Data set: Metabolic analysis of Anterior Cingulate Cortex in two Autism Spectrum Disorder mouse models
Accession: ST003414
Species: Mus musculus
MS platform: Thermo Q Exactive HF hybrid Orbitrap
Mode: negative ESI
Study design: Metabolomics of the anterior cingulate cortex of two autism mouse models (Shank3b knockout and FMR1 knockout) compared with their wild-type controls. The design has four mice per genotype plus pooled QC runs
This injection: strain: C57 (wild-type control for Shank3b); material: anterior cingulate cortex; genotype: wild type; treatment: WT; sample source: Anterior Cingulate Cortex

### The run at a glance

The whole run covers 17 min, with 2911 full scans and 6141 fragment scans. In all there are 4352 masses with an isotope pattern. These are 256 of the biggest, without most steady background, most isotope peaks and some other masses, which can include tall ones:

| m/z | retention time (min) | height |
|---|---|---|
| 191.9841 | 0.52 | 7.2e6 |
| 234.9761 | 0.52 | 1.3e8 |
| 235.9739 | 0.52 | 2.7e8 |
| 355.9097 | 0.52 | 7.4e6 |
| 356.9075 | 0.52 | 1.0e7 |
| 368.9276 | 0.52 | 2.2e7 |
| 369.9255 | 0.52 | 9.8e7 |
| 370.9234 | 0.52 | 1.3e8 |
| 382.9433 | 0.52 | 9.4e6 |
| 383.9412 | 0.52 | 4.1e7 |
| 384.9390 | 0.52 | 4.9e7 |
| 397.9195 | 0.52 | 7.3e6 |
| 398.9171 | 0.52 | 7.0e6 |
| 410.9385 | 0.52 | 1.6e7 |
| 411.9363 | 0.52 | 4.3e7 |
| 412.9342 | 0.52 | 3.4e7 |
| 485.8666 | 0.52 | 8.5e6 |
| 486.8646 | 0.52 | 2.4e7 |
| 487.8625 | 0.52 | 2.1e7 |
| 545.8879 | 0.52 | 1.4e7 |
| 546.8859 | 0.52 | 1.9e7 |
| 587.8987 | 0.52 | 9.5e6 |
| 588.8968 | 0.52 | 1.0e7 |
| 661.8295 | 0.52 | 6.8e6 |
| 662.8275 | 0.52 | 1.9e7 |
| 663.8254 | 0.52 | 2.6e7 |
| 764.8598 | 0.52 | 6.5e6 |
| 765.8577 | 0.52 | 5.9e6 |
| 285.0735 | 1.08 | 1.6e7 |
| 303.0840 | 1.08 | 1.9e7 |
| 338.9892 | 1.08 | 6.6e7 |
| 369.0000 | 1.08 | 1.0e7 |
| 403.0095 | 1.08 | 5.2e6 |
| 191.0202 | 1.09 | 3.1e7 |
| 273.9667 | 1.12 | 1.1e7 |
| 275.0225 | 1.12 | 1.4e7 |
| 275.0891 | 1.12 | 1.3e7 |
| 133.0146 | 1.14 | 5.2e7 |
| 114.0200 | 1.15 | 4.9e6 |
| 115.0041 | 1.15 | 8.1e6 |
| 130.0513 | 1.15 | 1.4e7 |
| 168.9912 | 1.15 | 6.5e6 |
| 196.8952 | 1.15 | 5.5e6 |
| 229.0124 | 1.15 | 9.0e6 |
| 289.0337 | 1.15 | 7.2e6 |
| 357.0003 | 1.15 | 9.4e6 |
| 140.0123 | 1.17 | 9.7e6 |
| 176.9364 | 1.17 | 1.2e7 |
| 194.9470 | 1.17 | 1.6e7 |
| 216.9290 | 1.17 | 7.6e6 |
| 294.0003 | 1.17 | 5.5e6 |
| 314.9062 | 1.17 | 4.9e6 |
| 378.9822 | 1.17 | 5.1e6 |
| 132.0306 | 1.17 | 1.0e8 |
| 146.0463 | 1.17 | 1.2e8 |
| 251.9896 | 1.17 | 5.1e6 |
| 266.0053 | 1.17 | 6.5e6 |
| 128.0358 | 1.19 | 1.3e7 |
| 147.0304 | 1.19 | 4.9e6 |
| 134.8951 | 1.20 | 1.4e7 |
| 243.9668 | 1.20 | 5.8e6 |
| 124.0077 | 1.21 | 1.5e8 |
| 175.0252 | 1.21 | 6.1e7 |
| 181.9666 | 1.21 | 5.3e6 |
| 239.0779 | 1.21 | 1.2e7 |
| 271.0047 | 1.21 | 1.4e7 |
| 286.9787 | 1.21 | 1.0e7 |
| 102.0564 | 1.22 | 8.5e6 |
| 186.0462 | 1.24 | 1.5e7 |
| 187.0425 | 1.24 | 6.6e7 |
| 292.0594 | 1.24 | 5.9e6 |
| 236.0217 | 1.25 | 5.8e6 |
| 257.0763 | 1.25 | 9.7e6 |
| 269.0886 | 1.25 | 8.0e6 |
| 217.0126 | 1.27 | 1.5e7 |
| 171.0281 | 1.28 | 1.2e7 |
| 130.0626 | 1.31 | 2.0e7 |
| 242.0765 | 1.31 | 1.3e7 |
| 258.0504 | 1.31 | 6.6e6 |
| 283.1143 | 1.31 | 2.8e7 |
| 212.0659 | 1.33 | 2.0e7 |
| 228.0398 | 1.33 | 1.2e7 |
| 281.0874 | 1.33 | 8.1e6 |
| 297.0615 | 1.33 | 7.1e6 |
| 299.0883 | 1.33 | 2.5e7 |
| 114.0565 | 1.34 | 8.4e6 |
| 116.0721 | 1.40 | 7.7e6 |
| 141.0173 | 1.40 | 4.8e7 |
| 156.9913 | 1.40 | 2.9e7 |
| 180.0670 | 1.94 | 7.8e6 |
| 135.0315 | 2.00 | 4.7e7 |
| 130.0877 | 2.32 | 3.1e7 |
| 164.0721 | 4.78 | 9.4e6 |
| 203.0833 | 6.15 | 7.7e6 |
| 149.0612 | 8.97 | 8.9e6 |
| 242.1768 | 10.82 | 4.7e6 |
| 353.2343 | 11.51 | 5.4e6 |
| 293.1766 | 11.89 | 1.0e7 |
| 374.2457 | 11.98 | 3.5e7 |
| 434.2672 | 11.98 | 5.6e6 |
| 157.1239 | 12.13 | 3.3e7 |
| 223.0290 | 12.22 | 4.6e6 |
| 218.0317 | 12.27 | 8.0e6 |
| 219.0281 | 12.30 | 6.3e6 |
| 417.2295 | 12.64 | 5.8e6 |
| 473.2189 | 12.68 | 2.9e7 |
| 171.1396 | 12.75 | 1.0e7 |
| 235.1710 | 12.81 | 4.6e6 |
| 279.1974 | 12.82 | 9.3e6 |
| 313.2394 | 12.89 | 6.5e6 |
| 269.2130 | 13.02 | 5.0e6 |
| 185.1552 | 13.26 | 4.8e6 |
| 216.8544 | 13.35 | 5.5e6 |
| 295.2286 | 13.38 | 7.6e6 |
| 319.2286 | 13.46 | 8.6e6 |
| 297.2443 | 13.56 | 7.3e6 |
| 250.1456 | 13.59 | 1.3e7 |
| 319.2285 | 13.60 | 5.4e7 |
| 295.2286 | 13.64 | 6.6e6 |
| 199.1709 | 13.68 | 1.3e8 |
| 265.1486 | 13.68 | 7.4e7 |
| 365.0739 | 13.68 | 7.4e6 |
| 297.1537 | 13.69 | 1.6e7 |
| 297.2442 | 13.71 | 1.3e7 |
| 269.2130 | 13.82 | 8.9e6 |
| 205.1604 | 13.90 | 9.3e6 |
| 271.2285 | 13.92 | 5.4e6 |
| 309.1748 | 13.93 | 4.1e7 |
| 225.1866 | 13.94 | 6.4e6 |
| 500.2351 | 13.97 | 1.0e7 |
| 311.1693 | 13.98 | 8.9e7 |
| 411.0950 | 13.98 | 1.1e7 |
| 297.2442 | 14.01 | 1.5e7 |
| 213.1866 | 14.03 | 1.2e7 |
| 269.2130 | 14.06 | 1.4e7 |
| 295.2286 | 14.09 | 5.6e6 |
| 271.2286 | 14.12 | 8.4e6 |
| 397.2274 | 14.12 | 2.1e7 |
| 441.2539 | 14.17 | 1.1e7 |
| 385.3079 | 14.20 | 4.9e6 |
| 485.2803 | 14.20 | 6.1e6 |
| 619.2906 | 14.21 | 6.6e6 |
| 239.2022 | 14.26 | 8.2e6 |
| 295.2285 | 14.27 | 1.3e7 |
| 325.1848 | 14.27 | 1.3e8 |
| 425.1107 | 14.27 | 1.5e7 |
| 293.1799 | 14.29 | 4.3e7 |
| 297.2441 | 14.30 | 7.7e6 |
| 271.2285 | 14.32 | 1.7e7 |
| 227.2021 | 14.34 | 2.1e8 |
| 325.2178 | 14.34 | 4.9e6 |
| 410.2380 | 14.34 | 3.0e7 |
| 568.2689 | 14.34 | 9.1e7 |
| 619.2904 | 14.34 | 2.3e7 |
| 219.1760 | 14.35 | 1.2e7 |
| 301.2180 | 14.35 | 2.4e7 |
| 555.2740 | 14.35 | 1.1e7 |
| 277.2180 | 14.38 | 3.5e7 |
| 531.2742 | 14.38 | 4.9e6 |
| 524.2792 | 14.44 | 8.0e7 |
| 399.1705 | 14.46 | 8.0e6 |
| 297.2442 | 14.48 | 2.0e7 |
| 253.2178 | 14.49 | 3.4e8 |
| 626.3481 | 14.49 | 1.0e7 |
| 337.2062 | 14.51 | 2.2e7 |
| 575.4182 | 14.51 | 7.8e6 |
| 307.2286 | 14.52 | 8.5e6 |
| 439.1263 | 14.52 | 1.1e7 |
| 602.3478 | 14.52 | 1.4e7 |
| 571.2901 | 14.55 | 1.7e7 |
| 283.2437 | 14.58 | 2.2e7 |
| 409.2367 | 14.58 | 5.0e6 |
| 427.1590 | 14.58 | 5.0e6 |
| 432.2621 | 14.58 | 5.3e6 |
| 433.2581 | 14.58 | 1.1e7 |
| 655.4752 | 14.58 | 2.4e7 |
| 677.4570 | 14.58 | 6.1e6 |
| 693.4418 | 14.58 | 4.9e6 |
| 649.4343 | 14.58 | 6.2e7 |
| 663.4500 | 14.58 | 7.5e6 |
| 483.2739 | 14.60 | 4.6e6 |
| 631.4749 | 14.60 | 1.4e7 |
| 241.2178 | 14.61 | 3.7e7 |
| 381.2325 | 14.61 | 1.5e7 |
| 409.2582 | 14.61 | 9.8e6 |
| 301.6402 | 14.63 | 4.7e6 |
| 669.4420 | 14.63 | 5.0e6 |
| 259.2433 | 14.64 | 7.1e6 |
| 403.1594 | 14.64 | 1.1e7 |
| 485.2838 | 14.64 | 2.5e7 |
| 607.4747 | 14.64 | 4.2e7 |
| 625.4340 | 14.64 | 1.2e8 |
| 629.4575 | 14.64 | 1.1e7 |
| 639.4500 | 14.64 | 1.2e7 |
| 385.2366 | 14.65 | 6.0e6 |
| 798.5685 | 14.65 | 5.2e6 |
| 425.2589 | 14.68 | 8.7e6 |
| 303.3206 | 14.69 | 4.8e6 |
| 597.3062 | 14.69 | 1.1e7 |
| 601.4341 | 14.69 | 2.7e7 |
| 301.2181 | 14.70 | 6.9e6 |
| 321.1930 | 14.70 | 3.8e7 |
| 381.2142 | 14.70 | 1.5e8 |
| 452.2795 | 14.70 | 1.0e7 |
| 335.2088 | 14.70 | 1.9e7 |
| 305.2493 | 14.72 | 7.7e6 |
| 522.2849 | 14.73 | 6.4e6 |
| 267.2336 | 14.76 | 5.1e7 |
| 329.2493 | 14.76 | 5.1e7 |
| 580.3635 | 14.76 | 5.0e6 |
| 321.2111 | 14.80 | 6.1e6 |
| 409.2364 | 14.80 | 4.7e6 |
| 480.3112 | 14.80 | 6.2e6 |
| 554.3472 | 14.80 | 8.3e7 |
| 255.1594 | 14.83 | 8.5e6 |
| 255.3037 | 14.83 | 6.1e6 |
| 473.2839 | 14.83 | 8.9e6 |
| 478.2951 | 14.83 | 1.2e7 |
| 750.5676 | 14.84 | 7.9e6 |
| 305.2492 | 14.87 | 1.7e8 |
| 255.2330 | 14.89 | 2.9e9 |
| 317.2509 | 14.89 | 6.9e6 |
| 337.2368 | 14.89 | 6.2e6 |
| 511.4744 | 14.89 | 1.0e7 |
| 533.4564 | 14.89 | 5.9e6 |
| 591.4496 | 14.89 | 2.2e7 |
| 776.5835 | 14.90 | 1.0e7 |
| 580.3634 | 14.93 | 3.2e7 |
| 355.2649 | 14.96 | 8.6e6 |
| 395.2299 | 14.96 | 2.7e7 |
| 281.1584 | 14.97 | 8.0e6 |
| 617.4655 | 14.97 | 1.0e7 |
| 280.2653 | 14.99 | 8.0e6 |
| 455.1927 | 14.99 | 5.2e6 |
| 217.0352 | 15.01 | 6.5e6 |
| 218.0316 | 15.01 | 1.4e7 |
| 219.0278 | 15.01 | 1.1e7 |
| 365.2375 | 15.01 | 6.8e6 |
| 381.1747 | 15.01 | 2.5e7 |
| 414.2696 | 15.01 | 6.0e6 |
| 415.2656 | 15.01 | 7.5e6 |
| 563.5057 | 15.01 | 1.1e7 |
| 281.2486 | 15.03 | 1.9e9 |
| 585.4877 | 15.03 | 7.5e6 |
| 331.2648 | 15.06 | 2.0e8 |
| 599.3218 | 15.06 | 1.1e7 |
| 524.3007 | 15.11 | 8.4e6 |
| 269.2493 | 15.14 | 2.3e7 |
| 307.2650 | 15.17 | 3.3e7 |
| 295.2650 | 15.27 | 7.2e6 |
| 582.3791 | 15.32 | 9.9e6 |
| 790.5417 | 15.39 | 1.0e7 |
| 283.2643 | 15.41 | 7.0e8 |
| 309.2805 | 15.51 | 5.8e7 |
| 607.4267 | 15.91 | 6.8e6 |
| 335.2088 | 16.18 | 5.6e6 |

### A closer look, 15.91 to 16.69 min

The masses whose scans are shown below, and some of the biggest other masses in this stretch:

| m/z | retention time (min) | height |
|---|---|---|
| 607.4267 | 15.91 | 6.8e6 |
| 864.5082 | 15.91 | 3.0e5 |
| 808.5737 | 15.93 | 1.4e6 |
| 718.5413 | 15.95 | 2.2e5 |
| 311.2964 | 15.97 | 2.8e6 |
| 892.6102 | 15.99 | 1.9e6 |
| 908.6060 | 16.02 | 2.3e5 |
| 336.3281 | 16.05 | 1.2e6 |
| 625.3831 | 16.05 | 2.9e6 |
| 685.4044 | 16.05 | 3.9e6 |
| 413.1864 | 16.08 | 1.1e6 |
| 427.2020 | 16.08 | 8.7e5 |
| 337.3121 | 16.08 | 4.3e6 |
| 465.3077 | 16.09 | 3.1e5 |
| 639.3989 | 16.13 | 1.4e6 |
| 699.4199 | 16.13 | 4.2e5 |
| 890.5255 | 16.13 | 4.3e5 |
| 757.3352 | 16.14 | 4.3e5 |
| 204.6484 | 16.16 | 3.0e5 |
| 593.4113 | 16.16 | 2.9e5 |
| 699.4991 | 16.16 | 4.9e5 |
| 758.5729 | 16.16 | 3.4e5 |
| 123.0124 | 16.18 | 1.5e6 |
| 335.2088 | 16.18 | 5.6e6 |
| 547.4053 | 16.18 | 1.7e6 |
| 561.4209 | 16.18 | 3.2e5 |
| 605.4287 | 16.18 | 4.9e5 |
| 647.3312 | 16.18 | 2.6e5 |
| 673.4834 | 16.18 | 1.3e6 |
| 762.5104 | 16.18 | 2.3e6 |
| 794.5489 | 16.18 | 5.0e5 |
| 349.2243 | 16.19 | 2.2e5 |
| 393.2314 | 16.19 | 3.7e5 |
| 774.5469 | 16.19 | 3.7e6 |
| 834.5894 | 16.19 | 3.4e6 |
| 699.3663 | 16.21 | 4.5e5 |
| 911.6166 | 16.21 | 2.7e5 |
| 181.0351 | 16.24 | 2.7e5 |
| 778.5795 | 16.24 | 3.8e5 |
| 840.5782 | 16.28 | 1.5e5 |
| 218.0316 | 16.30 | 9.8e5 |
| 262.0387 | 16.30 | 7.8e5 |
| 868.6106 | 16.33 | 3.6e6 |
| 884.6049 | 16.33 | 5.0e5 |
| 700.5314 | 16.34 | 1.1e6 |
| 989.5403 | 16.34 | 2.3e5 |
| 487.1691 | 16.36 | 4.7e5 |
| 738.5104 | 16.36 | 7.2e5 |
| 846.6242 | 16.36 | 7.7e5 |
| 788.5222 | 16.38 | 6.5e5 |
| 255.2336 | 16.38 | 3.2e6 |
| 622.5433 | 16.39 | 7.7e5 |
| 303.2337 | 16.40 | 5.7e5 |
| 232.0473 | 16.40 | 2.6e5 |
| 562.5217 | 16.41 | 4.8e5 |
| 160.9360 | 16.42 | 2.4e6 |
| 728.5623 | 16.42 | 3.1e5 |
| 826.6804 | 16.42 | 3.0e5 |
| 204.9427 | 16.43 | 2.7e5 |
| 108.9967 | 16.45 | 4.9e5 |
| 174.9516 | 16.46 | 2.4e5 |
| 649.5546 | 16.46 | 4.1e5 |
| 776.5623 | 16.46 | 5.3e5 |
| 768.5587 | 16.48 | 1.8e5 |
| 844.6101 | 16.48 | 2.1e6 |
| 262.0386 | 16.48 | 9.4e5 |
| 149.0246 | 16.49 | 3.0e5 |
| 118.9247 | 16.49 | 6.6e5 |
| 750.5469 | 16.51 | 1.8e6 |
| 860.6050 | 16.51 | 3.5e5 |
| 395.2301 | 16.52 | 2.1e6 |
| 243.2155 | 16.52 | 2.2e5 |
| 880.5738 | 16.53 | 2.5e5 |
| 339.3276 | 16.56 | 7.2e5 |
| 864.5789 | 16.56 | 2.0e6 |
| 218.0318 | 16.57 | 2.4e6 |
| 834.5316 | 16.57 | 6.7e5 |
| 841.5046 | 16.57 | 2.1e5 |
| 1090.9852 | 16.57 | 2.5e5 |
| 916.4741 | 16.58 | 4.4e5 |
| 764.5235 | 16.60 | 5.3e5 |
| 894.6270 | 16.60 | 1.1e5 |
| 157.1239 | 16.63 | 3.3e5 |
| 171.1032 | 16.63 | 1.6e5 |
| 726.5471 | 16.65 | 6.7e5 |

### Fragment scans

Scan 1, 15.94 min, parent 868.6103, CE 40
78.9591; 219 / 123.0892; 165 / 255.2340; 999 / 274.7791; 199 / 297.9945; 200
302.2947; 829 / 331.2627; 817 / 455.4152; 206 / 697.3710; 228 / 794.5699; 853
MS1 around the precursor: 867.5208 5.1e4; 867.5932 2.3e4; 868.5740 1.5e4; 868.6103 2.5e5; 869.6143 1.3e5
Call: The ion is C48H87NO10P-. A better scan would help confirm this.

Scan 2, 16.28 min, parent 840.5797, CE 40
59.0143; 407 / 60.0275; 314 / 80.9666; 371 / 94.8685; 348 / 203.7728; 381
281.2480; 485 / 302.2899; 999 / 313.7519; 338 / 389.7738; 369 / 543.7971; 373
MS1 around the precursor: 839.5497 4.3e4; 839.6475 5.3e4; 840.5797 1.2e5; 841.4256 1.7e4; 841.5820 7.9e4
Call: The ion is C46H83NO10P-. A better scan would help confirm this. Some main peaks are unassigned, so the spectrum may be mixed.

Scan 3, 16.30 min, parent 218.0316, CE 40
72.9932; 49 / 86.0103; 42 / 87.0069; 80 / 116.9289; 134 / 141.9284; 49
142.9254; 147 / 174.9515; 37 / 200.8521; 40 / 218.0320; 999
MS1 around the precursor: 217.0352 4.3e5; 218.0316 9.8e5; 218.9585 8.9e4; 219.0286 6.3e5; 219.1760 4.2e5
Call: Likely inorganic or metal-containing ion. A better scan would help confirm this. Estimated probability 0.78.

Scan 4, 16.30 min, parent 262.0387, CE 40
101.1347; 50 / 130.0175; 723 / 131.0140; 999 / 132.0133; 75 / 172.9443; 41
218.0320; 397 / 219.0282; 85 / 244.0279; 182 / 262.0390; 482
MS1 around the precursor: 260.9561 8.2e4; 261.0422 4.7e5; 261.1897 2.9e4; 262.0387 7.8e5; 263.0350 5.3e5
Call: Likely metal adduct ion. Estimated probability 0.60.

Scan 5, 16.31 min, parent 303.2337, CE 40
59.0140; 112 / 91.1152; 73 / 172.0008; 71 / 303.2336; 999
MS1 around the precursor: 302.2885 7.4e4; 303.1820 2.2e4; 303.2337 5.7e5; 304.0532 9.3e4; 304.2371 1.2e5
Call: The ion is C20H31O2-. May be an in-source fragment.

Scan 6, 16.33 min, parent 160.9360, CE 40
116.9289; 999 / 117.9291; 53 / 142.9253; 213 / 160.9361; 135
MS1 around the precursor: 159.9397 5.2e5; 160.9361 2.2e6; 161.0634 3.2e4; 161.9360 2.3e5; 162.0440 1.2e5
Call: Likely inorganic or metal-containing ion. Estimated probability 0.80.

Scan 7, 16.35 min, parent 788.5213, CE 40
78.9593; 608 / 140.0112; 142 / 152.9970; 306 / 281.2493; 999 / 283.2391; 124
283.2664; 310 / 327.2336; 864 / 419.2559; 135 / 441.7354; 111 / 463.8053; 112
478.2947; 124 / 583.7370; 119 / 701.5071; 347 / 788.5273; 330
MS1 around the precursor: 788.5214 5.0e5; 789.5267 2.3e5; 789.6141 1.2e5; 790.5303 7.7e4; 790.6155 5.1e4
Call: C45H75NO8P-; most likely C45H76NO8P as [M-H]-. No structure assigned. Estimated probability 0.72. Class: Glycerophospholipids.
Peak assignments: 78.9593: O3P-; 140.0112: C6H4O4-•; 152.9970: C3H6O5P-; 281.2493: C18H33O2-; 327.2336: C22H31O2-; 478.2947: C23H45NO7P-; 701.5071: C45H67NO5-•; 788.5273: precursor

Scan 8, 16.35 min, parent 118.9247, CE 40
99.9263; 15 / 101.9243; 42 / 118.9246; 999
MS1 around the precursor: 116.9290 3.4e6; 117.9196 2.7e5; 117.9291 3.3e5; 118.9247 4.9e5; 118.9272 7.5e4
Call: Likely inorganic or metal-containing ion. A better scan would help confirm this. Estimated probability 0.78.

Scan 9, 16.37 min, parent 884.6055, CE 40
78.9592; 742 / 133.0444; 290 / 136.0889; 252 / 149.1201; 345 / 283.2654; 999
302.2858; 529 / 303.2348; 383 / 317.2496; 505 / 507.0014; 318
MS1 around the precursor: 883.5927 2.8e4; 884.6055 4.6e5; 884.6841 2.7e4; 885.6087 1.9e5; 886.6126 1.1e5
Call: A weak lead: PS O-40:4, C46H84NO9P, [M+CH3COO]-. Estimated probability 0.59.
Peak assignments: 78.9592: O3P-; 136.0889: C9H12O-•; 283.2654: C18H35O2-; 302.2858: C21H36N-; 303.2348: C20H31O2-; 317.2496: C21H33O2-

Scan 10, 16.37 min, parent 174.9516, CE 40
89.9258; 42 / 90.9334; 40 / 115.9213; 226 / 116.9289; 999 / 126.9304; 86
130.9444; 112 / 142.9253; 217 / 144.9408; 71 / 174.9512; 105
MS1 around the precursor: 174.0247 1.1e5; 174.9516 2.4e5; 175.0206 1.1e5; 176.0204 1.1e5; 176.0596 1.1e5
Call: Likely inorganic or metal-containing ion. Estimated probability 0.80.

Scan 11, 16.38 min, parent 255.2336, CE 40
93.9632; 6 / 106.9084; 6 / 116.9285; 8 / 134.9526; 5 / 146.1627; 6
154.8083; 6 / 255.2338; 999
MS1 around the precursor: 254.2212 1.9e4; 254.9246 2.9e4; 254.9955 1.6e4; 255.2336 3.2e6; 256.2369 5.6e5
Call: Ion formula probably C16H31O2-. May be an in-source fragment.

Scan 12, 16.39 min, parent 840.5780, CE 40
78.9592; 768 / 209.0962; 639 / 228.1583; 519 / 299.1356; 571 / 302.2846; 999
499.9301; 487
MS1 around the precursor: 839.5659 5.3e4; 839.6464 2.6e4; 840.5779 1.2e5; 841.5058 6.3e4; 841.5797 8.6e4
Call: Ion formula probably C46H83NO10P-. Estimated probability 0.71.
Peak assignments: 78.9592: O3P-; 209.0962: C8H18O4P-

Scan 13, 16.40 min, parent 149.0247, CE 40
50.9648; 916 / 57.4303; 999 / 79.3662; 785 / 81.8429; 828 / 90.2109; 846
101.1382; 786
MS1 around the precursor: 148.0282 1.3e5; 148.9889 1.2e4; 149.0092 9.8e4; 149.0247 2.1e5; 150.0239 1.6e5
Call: The ion is C8H5O3-. A better scan would help confirm this. Some main peaks are unassigned, so the spectrum may be mixed.

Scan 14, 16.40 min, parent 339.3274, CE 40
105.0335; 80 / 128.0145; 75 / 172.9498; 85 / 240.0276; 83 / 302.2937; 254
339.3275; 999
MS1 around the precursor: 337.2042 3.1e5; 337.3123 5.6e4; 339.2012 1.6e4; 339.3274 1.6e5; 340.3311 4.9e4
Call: Ion formula probably C22H43O2-.

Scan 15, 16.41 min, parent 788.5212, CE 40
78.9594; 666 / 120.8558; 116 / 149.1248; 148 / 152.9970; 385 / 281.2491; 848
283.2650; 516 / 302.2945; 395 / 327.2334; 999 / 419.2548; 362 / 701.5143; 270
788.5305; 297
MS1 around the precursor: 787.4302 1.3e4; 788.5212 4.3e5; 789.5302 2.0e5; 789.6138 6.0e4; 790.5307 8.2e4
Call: C45H75NO8P-; most likely C45H76NO8P as [M-H]-. No structure assigned. Estimated probability 0.72. Class: Glycerophospholipids.
Peak assignments: 78.9594: O3P-; 152.9970: C3H6O5P-; 281.2491: C18H33O2-; 283.2650: C18H35O2-; 327.2334: C22H31O2-; 788.5305: precursor

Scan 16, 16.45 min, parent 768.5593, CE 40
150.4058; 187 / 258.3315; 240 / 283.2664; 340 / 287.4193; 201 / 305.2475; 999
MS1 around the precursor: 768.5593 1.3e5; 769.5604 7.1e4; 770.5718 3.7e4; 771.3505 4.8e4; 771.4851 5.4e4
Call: Ion formula probably C43H79NO8P-. A better scan would help confirm this.

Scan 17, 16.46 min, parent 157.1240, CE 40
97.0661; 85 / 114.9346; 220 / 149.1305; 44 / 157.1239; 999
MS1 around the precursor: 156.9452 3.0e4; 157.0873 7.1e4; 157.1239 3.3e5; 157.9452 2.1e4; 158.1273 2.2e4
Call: C9H17O2-; most likely C9H18O2 as [M-H]-. No structure assigned.

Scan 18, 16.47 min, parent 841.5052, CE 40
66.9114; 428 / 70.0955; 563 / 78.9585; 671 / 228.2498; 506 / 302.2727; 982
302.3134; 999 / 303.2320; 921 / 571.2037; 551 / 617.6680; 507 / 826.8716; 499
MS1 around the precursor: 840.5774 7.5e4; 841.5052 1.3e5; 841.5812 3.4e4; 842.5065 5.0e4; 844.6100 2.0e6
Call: Ion formula probably C48H74O10P-.

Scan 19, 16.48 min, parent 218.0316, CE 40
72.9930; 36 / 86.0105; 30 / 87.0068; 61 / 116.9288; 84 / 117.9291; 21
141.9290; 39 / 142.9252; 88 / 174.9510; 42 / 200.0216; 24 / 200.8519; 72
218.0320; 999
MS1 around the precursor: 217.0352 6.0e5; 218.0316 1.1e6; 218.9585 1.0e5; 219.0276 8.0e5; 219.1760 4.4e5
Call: Likely inorganic or metal-containing ion. A better scan would help confirm this. Estimated probability 0.78.

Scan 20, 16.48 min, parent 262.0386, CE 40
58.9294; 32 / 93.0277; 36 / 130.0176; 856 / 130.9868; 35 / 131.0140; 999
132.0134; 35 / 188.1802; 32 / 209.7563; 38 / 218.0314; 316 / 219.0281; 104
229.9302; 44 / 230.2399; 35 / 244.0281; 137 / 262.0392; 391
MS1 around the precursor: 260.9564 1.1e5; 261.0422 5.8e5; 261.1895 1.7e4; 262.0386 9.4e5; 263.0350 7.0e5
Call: Likely metal adduct ion. Estimated probability 0.60.

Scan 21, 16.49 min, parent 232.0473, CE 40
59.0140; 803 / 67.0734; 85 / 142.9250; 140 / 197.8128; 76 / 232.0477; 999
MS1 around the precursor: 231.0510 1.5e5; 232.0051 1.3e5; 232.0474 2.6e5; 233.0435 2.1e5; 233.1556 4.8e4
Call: Ion formula probably C8H10NO7-. A better scan would help confirm this. Estimated probability 0.73.
Structure candidates for C8H11NO7 [M-H]-, most likely first: 2,3-diacetyloxy-4-amino-4-oxobutanoic acid, CC(=O)OC(C(N)=O)C(OC(C)=O)C(=O)O (0.14); CC(=O)OC1COC2C(O[N+](=O)[O-])COC12 (0.03); something else (0.83)
Peak assignments: 59.0140: C2H3O2- loss of C6H7NO5; 232.0477: precursor

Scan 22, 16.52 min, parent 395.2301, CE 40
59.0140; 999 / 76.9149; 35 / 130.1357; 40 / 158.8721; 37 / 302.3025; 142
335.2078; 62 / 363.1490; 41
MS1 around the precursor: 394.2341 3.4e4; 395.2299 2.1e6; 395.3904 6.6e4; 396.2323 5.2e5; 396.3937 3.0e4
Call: Ranked ion formulas (unconfirmed): C18H35O9- 0.79. Under C18H35O9-: assigned ions: 335.2078 C16H31O7-, 59.0140 C2H3O2-. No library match.

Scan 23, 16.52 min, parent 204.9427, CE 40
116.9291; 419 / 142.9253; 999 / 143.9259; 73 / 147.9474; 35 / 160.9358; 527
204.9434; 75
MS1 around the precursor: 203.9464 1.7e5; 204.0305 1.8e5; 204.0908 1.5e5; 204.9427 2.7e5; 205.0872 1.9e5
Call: Likely inorganic or metal-containing ion. Estimated probability 0.80. The spectrum may be mixed.

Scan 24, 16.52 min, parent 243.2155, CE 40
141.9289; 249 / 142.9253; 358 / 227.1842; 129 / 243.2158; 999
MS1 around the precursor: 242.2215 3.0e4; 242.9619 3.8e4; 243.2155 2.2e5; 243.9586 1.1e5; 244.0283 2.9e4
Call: Ion formula probably C15H29O2-. The selected precursor is its M+2 isotope peak.

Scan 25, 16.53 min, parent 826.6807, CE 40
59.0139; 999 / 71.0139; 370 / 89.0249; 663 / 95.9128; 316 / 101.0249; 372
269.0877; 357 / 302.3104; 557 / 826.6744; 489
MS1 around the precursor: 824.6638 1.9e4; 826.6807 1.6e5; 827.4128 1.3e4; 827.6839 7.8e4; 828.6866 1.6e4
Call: C48H92NO9-; most likely C48H93NO9 as [M-H]-. No structure assigned. Estimated probability 0.72.
Peak assignments: 59.0139: C2H3O2-; 71.0139: C3H3O2-; 89.0249: C3H5O3-; 101.0249: C4H5O3-; 269.0877: C9H17O9-; 826.6744: precursor

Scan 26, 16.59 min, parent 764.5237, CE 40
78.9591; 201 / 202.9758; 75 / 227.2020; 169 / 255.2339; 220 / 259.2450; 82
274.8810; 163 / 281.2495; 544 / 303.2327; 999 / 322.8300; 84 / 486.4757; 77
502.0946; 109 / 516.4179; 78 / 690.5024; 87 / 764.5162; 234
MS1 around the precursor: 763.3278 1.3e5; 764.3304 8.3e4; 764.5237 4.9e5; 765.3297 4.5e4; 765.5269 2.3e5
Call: C43H75NO8P-; most likely C43H76NO8P as [M-H]-. No structure assigned. Estimated probability 0.80. Class: Glycerophospholipids.
Peak assignments: 78.9591: O3P-; 202.9758: C6H4O6P-; 227.2020: C14H27O2-; 255.2339: C16H31O2-; 281.2495: C18H33O2-; 303.2327: C20H31O2-

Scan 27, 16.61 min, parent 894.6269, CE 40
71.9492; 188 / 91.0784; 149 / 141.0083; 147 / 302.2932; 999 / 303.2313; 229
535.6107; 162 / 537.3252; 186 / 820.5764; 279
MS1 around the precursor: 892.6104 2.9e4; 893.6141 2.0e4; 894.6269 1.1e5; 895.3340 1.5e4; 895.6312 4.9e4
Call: Ion formula probably C50H89NO10P-. A better scan would help confirm this. Some main peaks are unassigned, so the spectrum may be mixed.

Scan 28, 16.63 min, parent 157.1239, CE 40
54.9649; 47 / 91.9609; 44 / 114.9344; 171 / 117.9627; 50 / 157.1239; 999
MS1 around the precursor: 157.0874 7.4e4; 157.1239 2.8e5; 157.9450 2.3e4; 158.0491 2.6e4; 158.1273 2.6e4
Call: The ion is C9H17O2-.

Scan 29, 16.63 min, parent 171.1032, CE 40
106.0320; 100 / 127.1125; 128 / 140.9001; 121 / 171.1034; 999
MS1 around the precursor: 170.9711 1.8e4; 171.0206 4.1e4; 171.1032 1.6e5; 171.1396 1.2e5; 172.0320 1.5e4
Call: The ion is C9H15O3-. The spectrum may be mixed.

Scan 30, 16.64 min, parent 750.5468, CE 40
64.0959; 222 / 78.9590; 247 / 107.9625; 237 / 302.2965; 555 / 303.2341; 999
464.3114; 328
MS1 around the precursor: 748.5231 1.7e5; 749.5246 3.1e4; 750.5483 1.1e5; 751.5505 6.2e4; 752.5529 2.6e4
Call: C43H77NO7P-; most likely C43H78NO7P as [M-H]-. No structure assigned. Estimated probability 0.96. Class: Glycerophospholipids.
Peak assignments: 78.9590: O3P-; 303.2341: C20H31O2-

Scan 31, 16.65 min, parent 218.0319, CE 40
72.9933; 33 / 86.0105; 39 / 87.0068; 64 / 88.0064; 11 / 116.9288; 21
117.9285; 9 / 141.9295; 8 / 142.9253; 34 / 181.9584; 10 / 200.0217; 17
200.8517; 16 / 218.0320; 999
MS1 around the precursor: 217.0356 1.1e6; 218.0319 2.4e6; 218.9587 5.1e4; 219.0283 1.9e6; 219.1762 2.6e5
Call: Likely inorganic or metal-containing ion. A better scan would help confirm this. Estimated probability 0.78.

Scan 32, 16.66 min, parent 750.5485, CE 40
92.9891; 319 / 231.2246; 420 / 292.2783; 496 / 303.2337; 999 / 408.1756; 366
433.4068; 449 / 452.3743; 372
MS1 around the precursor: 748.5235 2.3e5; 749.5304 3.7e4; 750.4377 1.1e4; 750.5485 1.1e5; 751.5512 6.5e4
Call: C43H77NO7P-; most likely C43H78NO7P as [M-H]-. No structure assigned. A better scan would help confirm this. Estimated probability 0.86.
Peak assignments: 303.2337: C20H31O2-; 433.4068: C29H53O2-; 452.3743: C27H50NO4-

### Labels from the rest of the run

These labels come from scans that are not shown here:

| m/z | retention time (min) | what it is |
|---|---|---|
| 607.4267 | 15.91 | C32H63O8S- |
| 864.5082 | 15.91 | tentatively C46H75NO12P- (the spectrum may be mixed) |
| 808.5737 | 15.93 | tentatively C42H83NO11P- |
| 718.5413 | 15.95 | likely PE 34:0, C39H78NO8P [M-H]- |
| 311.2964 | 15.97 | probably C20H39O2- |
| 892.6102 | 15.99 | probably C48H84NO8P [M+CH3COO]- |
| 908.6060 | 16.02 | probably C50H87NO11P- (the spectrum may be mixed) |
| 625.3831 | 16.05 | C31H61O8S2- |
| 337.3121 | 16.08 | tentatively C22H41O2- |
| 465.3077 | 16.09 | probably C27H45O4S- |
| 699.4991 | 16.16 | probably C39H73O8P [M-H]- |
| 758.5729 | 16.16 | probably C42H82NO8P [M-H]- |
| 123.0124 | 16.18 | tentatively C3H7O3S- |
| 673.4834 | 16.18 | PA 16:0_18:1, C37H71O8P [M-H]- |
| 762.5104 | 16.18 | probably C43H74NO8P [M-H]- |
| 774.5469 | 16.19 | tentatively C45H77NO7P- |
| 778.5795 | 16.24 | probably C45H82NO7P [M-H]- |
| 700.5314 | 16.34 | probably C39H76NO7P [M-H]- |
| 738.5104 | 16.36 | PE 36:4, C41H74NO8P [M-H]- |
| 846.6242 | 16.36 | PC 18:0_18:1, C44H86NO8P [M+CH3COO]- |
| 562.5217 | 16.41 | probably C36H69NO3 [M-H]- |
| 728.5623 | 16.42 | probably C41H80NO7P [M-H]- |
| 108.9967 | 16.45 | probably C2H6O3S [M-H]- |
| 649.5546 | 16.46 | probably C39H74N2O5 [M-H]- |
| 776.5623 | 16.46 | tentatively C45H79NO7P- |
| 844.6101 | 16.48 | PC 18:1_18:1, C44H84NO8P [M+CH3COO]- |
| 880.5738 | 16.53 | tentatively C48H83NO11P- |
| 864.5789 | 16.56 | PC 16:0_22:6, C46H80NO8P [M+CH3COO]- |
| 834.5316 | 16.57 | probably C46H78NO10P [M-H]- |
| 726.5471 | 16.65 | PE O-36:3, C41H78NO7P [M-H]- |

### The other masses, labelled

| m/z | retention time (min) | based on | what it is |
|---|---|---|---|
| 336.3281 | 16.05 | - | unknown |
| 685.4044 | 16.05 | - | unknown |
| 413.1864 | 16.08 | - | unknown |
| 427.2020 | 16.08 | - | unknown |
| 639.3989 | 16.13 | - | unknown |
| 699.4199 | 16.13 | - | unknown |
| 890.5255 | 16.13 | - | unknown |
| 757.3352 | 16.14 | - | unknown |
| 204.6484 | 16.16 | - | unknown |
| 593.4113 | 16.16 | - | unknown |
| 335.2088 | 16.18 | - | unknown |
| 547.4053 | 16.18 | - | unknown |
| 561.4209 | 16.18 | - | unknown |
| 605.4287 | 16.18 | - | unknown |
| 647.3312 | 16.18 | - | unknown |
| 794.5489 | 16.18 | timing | probably [M+Cl]- of the molecule that gives 758.5729 (C42H82NO8P) |
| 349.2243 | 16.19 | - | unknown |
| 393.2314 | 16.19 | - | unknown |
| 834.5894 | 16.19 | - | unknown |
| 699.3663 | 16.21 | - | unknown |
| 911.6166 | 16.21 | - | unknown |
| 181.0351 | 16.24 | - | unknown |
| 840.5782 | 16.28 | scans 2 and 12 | probably C46H83NO10P- (the spectrum may be mixed) |
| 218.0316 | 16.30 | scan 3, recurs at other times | probably an inorganic or metal-containing ion (perhaps background, or a peak's tail) |
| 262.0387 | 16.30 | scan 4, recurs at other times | probably a metal adduct ion (perhaps background, or a peak's tail) |
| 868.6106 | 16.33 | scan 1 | probably C48H87NO10P- |
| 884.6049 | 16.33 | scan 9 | tentatively PS O-40:4, C46H84NO9P [M+CH3COO]- |
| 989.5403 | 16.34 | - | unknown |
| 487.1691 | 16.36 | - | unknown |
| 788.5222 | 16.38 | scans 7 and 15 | probably C45H76NO8P [M-H]- |
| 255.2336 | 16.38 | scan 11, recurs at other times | tentatively C16H31O2- (perhaps background, or a peak's tail) |
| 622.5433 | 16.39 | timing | probably [M+CH3COO]- of the molecule that gives 562.5217 (C36H69NO3) |
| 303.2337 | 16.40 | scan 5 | probably C20H31O2- |
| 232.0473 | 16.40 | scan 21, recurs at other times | tentatively C8H10NO7- (perhaps background, or a peak's tail) |
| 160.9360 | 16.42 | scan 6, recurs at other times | probably an inorganic or metal-containing ion (perhaps background, or a peak's tail) |
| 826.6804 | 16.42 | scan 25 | probably C48H93NO9 [M-H]- |
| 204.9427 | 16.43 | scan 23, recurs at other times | probably an inorganic or metal-containing ion (perhaps background, or a peak's tail) |
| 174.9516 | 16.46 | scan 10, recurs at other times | probably an inorganic or metal-containing ion (perhaps background, or a peak's tail) |
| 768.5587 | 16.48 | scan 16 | tentatively C43H79NO8P- |
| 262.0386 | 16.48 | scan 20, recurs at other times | probably a metal adduct ion (perhaps background, or a peak's tail) |
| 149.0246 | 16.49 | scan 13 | probably C8H5O3- (the spectrum may be mixed) |
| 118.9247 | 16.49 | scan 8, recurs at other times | probably an inorganic or metal-containing ion (perhaps background, or a peak's tail) |
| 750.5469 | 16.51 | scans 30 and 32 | probably C43H78NO7P [M-H]- |
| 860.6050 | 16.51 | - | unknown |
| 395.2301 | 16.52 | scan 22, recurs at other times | unknown (perhaps background, or a peak's tail) |
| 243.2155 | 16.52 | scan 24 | perhaps an isotope peak of C15H29O2- |
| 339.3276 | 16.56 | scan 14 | tentatively C22H43O2- |
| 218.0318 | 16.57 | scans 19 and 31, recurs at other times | probably an inorganic or metal-containing ion (perhaps background, or a peak's tail) |
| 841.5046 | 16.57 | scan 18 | tentatively C48H74O10P- |
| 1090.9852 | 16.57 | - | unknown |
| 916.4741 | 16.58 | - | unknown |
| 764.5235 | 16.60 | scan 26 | probably C43H76NO8P [M-H]- |
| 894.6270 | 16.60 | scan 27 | tentatively C50H89NO10P- (the spectrum may be mixed) |
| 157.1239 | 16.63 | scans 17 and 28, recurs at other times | probably C9H18O2 [M-H]- (perhaps background, or a peak's tail) |
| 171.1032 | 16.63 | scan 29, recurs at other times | probably C9H15O3- (the spectrum may be mixed) (perhaps background, or a peak's tail) |

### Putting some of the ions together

- At 16.16 min, 2 masses probably come from one molecule, C42H82NO8P: 758.5729 [M-H]- and 794.5489 [M+Cl]-.
- At 16.41 min, 2 masses probably come from one molecule, C36H69NO3: 562.5217 [M-H]- and 622.5433 [M+CH3COO]-.